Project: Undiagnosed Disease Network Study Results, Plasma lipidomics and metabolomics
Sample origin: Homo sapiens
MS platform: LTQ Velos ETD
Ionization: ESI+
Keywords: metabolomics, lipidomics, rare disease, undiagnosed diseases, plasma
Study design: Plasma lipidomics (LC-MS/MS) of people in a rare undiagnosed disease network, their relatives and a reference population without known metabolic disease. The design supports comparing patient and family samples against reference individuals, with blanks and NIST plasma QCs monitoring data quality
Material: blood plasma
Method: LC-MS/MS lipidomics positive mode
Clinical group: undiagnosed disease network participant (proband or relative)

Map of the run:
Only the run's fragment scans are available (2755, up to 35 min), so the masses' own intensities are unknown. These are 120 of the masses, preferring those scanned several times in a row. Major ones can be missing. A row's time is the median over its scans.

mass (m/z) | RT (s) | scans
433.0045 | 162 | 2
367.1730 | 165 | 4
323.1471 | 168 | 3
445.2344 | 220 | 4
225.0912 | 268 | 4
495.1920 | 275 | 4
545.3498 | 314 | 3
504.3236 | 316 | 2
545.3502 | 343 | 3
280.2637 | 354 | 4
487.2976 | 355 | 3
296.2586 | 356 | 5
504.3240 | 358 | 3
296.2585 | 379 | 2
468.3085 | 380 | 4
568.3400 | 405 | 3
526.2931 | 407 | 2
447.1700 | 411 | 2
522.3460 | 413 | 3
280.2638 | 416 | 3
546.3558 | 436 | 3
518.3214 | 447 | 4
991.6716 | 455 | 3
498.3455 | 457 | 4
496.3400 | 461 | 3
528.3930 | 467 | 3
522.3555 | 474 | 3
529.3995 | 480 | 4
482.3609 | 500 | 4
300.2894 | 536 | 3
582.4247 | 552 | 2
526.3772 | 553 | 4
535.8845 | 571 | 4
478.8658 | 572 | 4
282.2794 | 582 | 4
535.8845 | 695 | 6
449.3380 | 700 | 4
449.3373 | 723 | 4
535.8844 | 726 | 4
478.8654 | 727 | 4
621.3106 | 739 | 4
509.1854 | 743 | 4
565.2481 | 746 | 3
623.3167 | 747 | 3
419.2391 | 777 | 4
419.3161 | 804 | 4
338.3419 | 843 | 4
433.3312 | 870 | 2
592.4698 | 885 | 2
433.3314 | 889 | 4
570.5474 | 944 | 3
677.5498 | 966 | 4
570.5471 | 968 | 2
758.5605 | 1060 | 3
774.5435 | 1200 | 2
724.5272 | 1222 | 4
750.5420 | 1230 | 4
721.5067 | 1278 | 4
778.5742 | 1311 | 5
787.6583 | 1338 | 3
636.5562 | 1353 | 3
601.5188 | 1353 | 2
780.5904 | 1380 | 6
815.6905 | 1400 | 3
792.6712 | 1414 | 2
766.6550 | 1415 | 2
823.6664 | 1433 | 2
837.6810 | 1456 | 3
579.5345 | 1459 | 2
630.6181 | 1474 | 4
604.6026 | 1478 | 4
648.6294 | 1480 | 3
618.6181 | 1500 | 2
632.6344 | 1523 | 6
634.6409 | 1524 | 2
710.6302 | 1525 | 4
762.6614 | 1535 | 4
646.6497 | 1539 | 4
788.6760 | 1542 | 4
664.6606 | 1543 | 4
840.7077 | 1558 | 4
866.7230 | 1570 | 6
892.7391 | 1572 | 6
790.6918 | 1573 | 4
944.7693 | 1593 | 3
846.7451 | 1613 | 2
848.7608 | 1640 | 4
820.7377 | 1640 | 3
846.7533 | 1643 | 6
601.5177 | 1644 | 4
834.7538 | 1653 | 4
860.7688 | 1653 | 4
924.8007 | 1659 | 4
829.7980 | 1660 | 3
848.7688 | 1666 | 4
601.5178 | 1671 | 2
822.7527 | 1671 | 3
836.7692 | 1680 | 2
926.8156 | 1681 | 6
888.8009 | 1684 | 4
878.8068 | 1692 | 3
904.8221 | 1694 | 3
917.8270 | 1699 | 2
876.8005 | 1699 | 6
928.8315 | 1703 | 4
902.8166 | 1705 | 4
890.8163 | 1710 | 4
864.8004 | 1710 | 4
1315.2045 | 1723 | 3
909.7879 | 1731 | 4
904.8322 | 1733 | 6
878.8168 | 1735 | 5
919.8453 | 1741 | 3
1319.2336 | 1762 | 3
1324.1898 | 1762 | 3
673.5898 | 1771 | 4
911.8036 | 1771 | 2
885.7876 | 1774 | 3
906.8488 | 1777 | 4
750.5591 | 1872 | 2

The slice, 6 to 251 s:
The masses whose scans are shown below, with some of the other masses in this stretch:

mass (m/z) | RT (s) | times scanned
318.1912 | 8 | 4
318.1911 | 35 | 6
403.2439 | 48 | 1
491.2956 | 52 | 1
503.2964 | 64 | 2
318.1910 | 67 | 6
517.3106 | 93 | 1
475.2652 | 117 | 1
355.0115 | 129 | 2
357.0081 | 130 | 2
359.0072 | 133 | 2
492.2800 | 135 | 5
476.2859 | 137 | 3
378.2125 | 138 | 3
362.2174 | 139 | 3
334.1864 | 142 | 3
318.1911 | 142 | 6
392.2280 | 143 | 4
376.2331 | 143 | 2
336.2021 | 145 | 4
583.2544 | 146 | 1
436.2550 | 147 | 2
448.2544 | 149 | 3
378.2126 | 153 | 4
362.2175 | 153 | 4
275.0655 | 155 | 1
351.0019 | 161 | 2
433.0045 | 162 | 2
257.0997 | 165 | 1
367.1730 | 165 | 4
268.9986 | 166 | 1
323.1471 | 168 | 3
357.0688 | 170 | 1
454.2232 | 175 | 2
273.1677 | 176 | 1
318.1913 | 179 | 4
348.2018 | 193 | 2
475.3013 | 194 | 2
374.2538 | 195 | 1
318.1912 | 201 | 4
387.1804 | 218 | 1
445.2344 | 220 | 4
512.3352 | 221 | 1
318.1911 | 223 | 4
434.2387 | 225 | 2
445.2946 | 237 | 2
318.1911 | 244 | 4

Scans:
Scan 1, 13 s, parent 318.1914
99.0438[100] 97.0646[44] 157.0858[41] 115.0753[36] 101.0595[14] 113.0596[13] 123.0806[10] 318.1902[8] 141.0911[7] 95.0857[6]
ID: Likely formula C15H24O6 ([M+NH4]+, ion C15H28NO6+).
Annotated peaks: 95.0857: C7H11+; 97.0646: C6H9O+; 99.0438: C5H7O2+; 101.0595: C5H9O2+; 113.0596: C6H9O2+; 115.0753: C6H11O2+; 123.0806: C8H11O+ (C7H17NO5 lost); 141.0911: C8H13O2+ (C7H15NO4 lost); 157.0858: C8H13O3+ (C7H15NO3 lost); 318.1902: precursor

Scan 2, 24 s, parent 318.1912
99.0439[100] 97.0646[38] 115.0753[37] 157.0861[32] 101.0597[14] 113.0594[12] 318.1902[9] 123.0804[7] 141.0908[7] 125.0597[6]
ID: Likely formula C15H24O6 ([M+NH4]+, ion C15H28NO6+).
Annotated peaks: 97.0646: C6H9O+; 99.0439: C5H7O2+; 101.0597: C5H9O2+; 113.0594: C6H9O2+; 115.0753: C6H11O2+; 123.0804: C8H11O+ (C7H17NO5 lost); 125.0597: C7H9O2+ (C8H19NO4 lost); 141.0908: C8H13O2+ (C7H15NO4 lost); 157.0861: C8H13O3+ (C7H15NO3 lost); 318.1902: precursor

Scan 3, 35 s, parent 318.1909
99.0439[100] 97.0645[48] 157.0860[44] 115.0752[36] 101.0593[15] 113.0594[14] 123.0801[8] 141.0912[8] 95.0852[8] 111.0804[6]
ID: Likely formula C15H24O6 ([M+NH4]+, ion C15H28NO6+).
Annotated peaks: 95.0852: C7H11+; 97.0645: C6H9O+; 99.0439: C5H7O2+; 101.0593: C5H9O2+; 111.0804: C7H11O+; 113.0594: C6H9O2+; 115.0752: C6H11O2+; 123.0801: C8H11O+ (C7H17NO5 lost); 141.0912: C8H13O2+ (C7H15NO4 lost); 157.0860: C8H13O3+ (C7H15NO3 lost)

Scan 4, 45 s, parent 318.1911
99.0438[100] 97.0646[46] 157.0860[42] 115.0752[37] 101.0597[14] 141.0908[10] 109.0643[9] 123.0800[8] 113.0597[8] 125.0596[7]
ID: Likely formula C15H24O6 ([M+NH4]+, ion C15H28NO6+).
Annotated peaks: 97.0646: C6H9O+; 99.0438: C5H7O2+; 101.0597: C5H9O2+; 109.0643: C7H9O+; 113.0597: C6H9O2+; 115.0752: C6H11O2+; 123.0800: C8H11O+ (C7H17NO5 lost); 125.0596: C7H9O2+ (C8H19NO4 lost); 141.0908: C8H13O2+ (C7H15NO4 lost); 157.0860: C8H13O3+ (C7H15NO3 lost)

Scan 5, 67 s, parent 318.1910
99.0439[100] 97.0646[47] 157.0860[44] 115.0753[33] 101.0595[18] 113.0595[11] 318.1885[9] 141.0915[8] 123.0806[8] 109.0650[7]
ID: Likely formula C15H24O6 ([M+NH4]+, ion C15H28NO6+).
Annotated peaks: 97.0646: C6H9O+; 99.0439: C5H7O2+; 101.0595: C5H9O2+; 109.0650: C7H9O+; 113.0595: C6H9O2+; 115.0753: C6H11O2+; 123.0806: C8H11O+ (C7H17NO5 lost); 141.0915: C8H13O2+ (C7H15NO4 lost); 157.0860: C8H13O3+ (C7H15NO3 lost); 318.1885: precursor

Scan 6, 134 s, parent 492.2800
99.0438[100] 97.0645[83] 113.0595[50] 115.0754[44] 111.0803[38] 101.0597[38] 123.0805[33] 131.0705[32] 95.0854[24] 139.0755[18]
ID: Composition C23H42NO10+; not identified further.
Annotated peaks: 95.0854: C7H11+; 97.0645: C6H9O+; 99.0438: C5H7O2+; 101.0597: C5H9O2+; 111.0803: C7H11O+; 113.0595: C6H9O2+; 115.0754: C6H11O2+; 123.0805: C8H11O+; 131.0705: C6H11O3+; 139.0755: C8H11O2+

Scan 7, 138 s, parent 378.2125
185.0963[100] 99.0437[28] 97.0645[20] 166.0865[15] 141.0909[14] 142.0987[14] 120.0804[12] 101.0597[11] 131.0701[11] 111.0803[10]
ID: Best ion formula, uncertain: C17H32NO8+. The call may need more than this one scan.
Annotated peaks: 97.0645: C6H9O+; 99.0437: C5H7O2+; 101.0597: C5H9O2+; 111.0803: C7H11O+; 131.0701: C6H11O3+; 141.0909: C8H13O2+; 166.0865: C9H12NO2+; 185.0963: C13H13O+

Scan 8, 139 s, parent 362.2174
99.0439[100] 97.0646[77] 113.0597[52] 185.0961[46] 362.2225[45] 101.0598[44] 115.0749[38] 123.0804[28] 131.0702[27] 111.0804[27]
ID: Likely formula C17H28O7 ([M+NH4]+, ion C17H32NO7+).
Annotated peaks: 97.0646: C6H9O+; 99.0439: C5H7O2+; 101.0598: C5H9O2+; 111.0804: C7H11O+; 113.0597: C6H9O2+; 115.0749: C6H11O2+; 123.0804: C8H11O+; 131.0702: C6H11O3+; 185.0961: C13H13O+

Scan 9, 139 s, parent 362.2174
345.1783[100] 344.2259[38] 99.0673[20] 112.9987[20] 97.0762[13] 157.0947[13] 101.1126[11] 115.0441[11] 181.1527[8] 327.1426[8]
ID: Composition C17H32NO7+; not identified further. This scan alone may not settle the call.

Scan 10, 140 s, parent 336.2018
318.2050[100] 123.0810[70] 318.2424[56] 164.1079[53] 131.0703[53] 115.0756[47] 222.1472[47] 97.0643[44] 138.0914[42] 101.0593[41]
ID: Best ion formula, uncertain: C15H30NO7+. This ion alone may not settle the call.
Annotated peaks: 97.0643: C6H9O+; 101.0593: C5H9O2+; 115.0756: C6H11O2+; 123.0810: C8H11O+; 131.0703: C6H11O3+; 138.0914: C8H12NO+; 164.1079: C10H14NO+

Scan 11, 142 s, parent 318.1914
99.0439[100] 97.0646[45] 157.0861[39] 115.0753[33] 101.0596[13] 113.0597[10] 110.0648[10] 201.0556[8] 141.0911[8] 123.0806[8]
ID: Likely formula C15H24O6 ([M+NH4]+, ion C15H28NO6+).
Candidates for C15H24O6 [M+NH4]+, with the chance of each: CC=COC1C(C2COC(C)(C)O2)OC2OC(C)(C)OC21: 11%; something else: 89%
Annotated peaks: 97.0646: C6H9O+; 99.0439: C5H7O2+; 101.0596: C5H9O2+; 113.0597: C6H9O2+; 115.0753: C6H11O2+; 123.0806: C8H11O+ (C7H17NO5 lost); 141.0911: C8H13O2+ (C7H15NO4 lost); 157.0861: C8H13O3+ (C7H15NO3 lost)

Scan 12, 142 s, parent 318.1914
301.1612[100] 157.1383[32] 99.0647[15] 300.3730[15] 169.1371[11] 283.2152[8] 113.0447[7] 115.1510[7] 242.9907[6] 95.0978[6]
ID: Composition C15H28NO6+; not identified further. This scan alone may not settle the call.

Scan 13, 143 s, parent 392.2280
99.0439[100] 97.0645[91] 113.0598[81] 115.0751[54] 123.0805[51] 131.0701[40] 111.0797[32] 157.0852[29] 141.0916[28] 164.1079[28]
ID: Best ion formula, uncertain: C18H34NO8+.
Annotated peaks: 97.0645: C6H9O+; 99.0439: C5H7O2+; 111.0797: C7H11O+; 113.0598: C6H9O2+; 115.0751: C6H11O2+; 123.0805: C8H11O+; 131.0701: C6H11O3+; 141.0916: C8H13O2+; 157.0852: C8H13O3+; 164.1079: C10H14NO+

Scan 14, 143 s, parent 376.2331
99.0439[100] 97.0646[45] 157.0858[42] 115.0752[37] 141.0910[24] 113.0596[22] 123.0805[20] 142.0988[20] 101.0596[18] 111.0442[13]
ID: Tentative formulas, best first: C18H34NO7+ 0.79. Assuming C18H34NO7+: fragments: 157.0858 C8H13O3+, 141.0910 C8H13O2+, 123.0805 C8H11O+, 115.0752 C6H11O2+, 113.0596 C6H9O2+, 111.0442 C6H7O2+, 101.0596 C5H9O2+, 99.0439 C5H7O2+, 97.0646 C6H9O+. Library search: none.

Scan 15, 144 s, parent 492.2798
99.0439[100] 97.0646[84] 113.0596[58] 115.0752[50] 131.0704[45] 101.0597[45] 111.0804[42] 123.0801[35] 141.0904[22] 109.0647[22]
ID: Composition C23H42NO10+; not identified further.
Annotated peaks: 97.0646: C6H9O+; 99.0439: C5H7O2+; 101.0597: C5H9O2+; 109.0647: C7H9O+; 111.0804: C7H11O+; 113.0596: C6H9O2+; 115.0752: C6H11O2+; 123.0801: C8H11O+; 131.0704: C6H11O3+; 141.0904: C8H13O2+

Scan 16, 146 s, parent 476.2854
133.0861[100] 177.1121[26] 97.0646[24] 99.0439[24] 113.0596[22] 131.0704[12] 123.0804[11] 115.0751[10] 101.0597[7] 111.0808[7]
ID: Best ion formula, uncertain: C23H42NO9+.
Annotated peaks: 97.0646: C6H9O+; 99.0439: C5H7O2+; 101.0597: C5H9O2+; 111.0808: C7H11O+; 113.0596: C6H9O2+; 115.0751: C6H11O2+; 123.0804: C8H11O+; 131.0704: C6H11O3+; 133.0861: C6H13O3+; 177.1121: C8H17O4+

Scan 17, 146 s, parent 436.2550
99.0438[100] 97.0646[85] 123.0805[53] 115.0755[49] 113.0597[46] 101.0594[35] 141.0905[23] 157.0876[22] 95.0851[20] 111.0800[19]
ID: Fragments with one fitting formula: 123.0805 C8H11O+, 115.0755 C6H11O2+, 113.0597 C6H9O2+, 111.0800 C7H11O+, 101.0594 C5H9O2+, 99.0438 C5H7O2+, 97.0646 C6H9O+, 95.0851 C7H11+. Tentative formulas, best first: C20H38NO9+ 0.30. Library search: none.

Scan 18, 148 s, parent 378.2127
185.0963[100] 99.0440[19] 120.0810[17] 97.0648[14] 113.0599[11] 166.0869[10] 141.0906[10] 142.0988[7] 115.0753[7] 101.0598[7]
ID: Best ion formula, uncertain: C17H32NO8+. This ion alone may not settle the call.
Annotated peaks: 97.0648: C6H9O+; 99.0440: C5H7O2+; 101.0598: C5H9O2+; 113.0599: C6H9O2+; 115.0753: C6H11O2+; 141.0906: C8H13O2+; 166.0869: C9H12NO2+; 185.0963: C13H13O+

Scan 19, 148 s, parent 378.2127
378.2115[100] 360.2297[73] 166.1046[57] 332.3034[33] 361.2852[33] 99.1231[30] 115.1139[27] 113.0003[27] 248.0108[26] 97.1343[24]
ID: Best ion formula, uncertain: C17H32NO8+. This ion alone may not settle the call. Some main peaks are unassigned, so the spectrum may be mixed.

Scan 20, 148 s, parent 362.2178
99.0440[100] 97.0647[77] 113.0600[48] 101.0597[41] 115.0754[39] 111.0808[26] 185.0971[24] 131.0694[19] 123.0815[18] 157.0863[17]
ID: Likely formula C17H28O7 ([M+NH4]+, ion C17H32NO7+).
Annotated peaks: 97.0647: C6H9O+; 99.0440: C5H7O2+; 101.0597: C5H9O2+; 111.0808: C7H11O+; 113.0600: C6H9O2+; 115.0754: C6H11O2+; 131.0694: C6H11O3+; 157.0863: C8H13O3+; 185.0971: C13H13O+

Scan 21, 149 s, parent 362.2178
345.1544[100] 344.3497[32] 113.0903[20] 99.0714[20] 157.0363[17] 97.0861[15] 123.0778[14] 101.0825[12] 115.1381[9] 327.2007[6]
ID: Composition C17H32NO7+; not identified further. This scan alone may not settle the call. Some main peaks are unassigned, so the spectrum may be mixed.

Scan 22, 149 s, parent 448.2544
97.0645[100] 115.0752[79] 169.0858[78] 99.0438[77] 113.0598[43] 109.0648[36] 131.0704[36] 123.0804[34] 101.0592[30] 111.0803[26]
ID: Best ion formula, uncertain: C21H38NO9+.
Annotated peaks: 97.0645: C6H9O+; 99.0438: C5H7O2+; 101.0592: C5H9O2+; 109.0648: C7H9O+; 111.0803: C7H11O+; 113.0598: C6H9O2+; 115.0752: C6H11O2+; 123.0804: C8H11O+; 131.0704: C6H11O3+; 169.0858: C9H13O3+

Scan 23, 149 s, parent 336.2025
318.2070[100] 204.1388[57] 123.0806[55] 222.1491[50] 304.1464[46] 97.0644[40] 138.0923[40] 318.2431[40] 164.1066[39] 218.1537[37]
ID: Fragments with one fitting formula: 123.0806 C8H11O+, 97.0644 C6H9O+. No confident formula. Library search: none.

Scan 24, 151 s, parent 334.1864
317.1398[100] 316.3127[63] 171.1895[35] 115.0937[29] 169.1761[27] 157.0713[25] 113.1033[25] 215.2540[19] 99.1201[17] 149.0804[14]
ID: Composition C15H28NO7+; not identified further. This scan alone may not settle the call.

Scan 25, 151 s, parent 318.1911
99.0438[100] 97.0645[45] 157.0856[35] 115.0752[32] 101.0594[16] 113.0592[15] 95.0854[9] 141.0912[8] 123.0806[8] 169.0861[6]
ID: Likely formula C15H24O6 ([M+NH4]+, ion C15H28NO6+).
Candidates for C15H24O6 [M+NH4]+, with the chance of each: CC=COC1C(C2COC(C)(C)O2)OC2OC(C)(C)OC21: 11%; something else: 89%
Annotated peaks: 95.0854: C7H11+; 97.0645: C6H9O+; 99.0438: C5H7O2+; 101.0594: C5H9O2+; 113.0592: C6H9O2+; 115.0752: C6H11O2+; 123.0806: C8H11O+ (C7H17NO5 lost); 141.0912: C8H13O2+ (C7H15NO4 lost); 157.0856: C8H13O3+ (C7H15NO3 lost); 169.0861: C9H13O3+ (C6H15NO3 lost)

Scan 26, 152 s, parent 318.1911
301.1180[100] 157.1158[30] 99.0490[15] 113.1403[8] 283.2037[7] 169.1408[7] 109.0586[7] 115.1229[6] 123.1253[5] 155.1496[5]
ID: Composition C15H28NO6+; not identified further. This scan alone may not settle the call. Some main peaks are unassigned, so the spectrum may be mixed.

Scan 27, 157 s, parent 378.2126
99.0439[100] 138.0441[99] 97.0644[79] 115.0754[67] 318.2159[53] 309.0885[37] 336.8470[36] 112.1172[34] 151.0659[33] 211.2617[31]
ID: Best ion formula, uncertain: C17H32NO8+. This ion alone may not settle the call.

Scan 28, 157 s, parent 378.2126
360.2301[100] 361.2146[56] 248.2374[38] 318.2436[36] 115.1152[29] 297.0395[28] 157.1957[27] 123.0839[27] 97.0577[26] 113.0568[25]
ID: Fragments with one fitting formula: 157.1957 C11H25+. No confident formula. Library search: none.

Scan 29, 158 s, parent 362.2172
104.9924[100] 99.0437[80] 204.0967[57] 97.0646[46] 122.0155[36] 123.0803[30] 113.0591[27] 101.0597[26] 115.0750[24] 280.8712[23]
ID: Likely formula C17H28O7 ([M+NH4]+, ion C17H32NO7+). This scan alone may not settle the call.
Annotated peaks: 97.0646: C6H9O+; 99.0437: C5H7O2+; 101.0597: C5H9O2+; 113.0591: C6H9O2+; 115.0750: C6H11O2+; 123.0803: C8H11O+

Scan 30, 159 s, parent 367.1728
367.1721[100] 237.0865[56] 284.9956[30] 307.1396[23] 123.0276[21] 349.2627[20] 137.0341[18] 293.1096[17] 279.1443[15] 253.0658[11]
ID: Best ion formula, uncertain: C17H28NaO7+. This scan alone may not settle the call.

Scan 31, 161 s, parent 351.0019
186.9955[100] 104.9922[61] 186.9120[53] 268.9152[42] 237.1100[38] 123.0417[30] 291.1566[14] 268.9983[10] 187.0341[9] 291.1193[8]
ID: Reads as salt cluster ion (C8H12O8Na5+). This scan alone may not settle the call.

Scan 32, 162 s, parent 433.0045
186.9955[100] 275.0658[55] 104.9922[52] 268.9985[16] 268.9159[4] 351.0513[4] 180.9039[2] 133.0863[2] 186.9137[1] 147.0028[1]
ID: Reads as salt cluster ion (C10H15O10Na6+).

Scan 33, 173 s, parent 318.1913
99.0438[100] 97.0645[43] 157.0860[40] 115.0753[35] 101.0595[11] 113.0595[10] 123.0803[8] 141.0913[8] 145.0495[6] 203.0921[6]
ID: Likely formula C15H24O6 ([M+NH4]+, ion C15H28NO6+).
Annotated peaks: 97.0645: C6H9O+; 99.0438: C5H7O2+; 101.0595: C5H9O2+; 113.0595: C6H9O2+; 115.0753: C6H11O2+; 123.0803: C8H11O+ (C7H17NO5 lost); 141.0913: C8H13O2+ (C7H15NO4 lost); 145.0495: C6H9O4+ (C9H19NO2 lost); 157.0860: C8H13O3+ (C7H15NO3 lost); 203.0921: C9H15O5+ (C6H13NO lost)

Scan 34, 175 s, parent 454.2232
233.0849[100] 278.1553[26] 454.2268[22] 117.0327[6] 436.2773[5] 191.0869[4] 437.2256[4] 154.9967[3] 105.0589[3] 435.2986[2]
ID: Composition C26H32NO6+; not identified further. This scan alone may not settle the call.

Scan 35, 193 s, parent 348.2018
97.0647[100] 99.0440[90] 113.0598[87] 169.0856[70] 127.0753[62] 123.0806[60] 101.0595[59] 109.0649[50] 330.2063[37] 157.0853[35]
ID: Composition C16H30NO7+; not identified further.
Annotated peaks: 97.0647: C6H9O+; 99.0440: C5H7O2+; 101.0595: C5H9O2+; 109.0649: C7H9O+; 113.0598: C6H9O2+; 123.0806: C8H11O+; 127.0753: C7H11O2+; 157.0853: C8H13O3+ (C8H17NO4 lost); 169.0856: C9H13O3+ (C7H17NO4 lost)

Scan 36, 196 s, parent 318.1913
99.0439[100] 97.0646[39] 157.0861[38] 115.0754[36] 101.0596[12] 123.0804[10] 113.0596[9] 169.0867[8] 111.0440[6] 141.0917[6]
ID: Likely formula C15H24O6 ([M+NH4]+, ion C15H28NO6+).
Annotated peaks: 97.0646: C6H9O+; 99.0439: C5H7O2+; 101.0596: C5H9O2+; 111.0440: C6H7O2+; 113.0596: C6H9O2+; 115.0754: C6H11O2+; 123.0804: C8H11O+ (C7H17NO5 lost); 141.0917: C8H13O2+ (C7H15NO4 lost); 157.0861: C8H13O3+ (C7H15NO3 lost); 169.0867: C9H13O3+ (C6H15NO3 lost)

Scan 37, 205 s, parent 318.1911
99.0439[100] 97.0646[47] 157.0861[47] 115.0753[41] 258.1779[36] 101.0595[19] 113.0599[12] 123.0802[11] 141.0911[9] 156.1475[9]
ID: Likely formula C15H24O6 ([M+NH4]+, ion C15H28NO6+).
Annotated peaks: 97.0646: C6H9O+; 99.0439: C5H7O2+; 101.0595: C5H9O2+; 113.0599: C6H9O2+; 115.0753: C6H11O2+; 123.0802: C8H11O+ (C7H17NO5 lost); 141.0911: C8H13O2+ (C7H15NO4 lost); 157.0861: C8H13O3+ (C7H15NO3 lost)

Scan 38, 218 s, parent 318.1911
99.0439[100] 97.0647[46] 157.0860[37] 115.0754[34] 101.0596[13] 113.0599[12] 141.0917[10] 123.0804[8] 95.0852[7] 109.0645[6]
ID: Composition C15H28NO6+; not identified further.
Annotated peaks: 95.0852: C7H11+; 97.0647: C6H9O+; 99.0439: C5H7O2+; 101.0596: C5H9O2+; 109.0645: C7H9O+; 113.0599: C6H9O2+; 115.0754: C6H11O2+; 123.0804: C8H11O+ (C7H17NO5 lost); 141.0917: C8H13O2+ (C7H15NO4 lost); 157.0860: C8H13O3+ (C7H15NO3 lost)

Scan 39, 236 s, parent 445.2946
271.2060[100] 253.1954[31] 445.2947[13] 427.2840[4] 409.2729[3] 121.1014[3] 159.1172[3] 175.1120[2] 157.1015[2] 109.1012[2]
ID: Likely formula C27H40O5 ([M+H]+, ion C27H41O5+). Class: Steroids and steroid derivatives.
Annotated peaks: 253.1954: C19H25+ (C8H16O5 lost); 271.2060: C19H27O+ (C8H14O4 lost); 445.2947: precursor

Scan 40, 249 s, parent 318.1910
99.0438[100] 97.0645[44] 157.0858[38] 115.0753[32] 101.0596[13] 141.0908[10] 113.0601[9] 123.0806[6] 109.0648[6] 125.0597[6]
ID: Composition C15H28NO6+; not identified further.
Annotated peaks: 97.0645: C6H9O+; 99.0438: C5H7O2+; 101.0596: C5H9O2+; 109.0648: C7H9O+; 113.0601: C6H9O2+; 115.0753: C6H11O2+; 123.0806: C8H11O+ (C7H17NO5 lost); 125.0597: C7H9O2+ (C8H19NO4 lost); 141.0908: C8H13O2+ (C7H15NO4 lost); 157.0858: C8H13O3+ (C7H15NO3 lost)

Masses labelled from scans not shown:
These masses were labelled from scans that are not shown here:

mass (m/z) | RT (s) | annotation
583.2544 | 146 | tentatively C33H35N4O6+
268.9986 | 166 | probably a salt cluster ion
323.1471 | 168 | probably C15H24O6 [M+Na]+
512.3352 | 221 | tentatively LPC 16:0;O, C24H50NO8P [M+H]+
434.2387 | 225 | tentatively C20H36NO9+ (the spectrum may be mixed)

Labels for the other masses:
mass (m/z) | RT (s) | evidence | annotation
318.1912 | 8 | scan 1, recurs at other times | probably C15H24O6 [M+NH4]+ (perhaps background, or a peak's tail)
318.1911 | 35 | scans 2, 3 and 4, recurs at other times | probably C15H24O6 [M+NH4]+ (perhaps background, or a peak's tail)
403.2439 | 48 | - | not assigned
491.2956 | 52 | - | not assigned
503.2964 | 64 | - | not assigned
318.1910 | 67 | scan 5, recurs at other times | probably C15H24O6 [M+NH4]+ (perhaps background, or a peak's tail)
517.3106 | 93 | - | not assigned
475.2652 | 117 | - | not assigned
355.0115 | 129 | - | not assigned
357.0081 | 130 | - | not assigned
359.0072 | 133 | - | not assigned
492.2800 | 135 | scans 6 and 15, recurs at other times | C23H42NO10+ (perhaps background, or a peak's tail)
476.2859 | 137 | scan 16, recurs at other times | tentatively C23H42NO9+ (perhaps background, or a peak's tail)
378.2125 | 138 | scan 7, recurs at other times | tentatively C17H32NO8+ (perhaps background, or a peak's tail)
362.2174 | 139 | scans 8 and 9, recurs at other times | probably C17H28O7 [M+NH4]+ (perhaps background, or a peak's tail)
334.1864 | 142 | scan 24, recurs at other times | probably C15H28NO7+ (perhaps background, or a peak's tail)
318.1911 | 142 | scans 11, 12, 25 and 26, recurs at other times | probably C15H24O6 [M+NH4]+ (perhaps background, or a peak's tail)
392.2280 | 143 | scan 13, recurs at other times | tentatively C18H34NO8+ (perhaps background, or a peak's tail)
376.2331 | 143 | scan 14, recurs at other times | not assigned (perhaps background, or a peak's tail)
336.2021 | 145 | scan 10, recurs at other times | tentatively C15H30NO7+ (perhaps background, or a peak's tail)
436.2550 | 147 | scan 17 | not assigned
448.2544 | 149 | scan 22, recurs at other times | tentatively C21H38NO9+ (perhaps background, or a peak's tail)
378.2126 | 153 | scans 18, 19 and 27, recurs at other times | tentatively C17H32NO8+ (perhaps background, or a peak's tail)
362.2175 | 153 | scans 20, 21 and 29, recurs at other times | probably C17H28O7 [M+NH4]+ (perhaps background, or a peak's tail)
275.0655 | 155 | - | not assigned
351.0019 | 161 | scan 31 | probably a salt cluster ion
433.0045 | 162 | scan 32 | probably a salt cluster ion
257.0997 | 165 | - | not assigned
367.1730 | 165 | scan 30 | tentatively C17H28NaO7+
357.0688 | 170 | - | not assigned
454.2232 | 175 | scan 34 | probably C26H32NO6+
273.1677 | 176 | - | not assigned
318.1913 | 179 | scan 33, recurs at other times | probably C15H24O6 [M+NH4]+ (perhaps background, or a peak's tail)
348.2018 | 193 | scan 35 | C16H30NO7+
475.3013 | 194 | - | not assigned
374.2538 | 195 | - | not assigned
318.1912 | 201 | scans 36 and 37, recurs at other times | probably C15H24O6 [M+NH4]+ (perhaps background, or a peak's tail)
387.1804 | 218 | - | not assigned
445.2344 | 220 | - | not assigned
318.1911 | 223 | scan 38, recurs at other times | C15H28NO6+ (perhaps background, or a peak's tail)
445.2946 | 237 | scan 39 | probably C27H40O5 [M+H]+
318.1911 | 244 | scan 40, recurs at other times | C15H28NO6+ (perhaps background, or a peak's tail)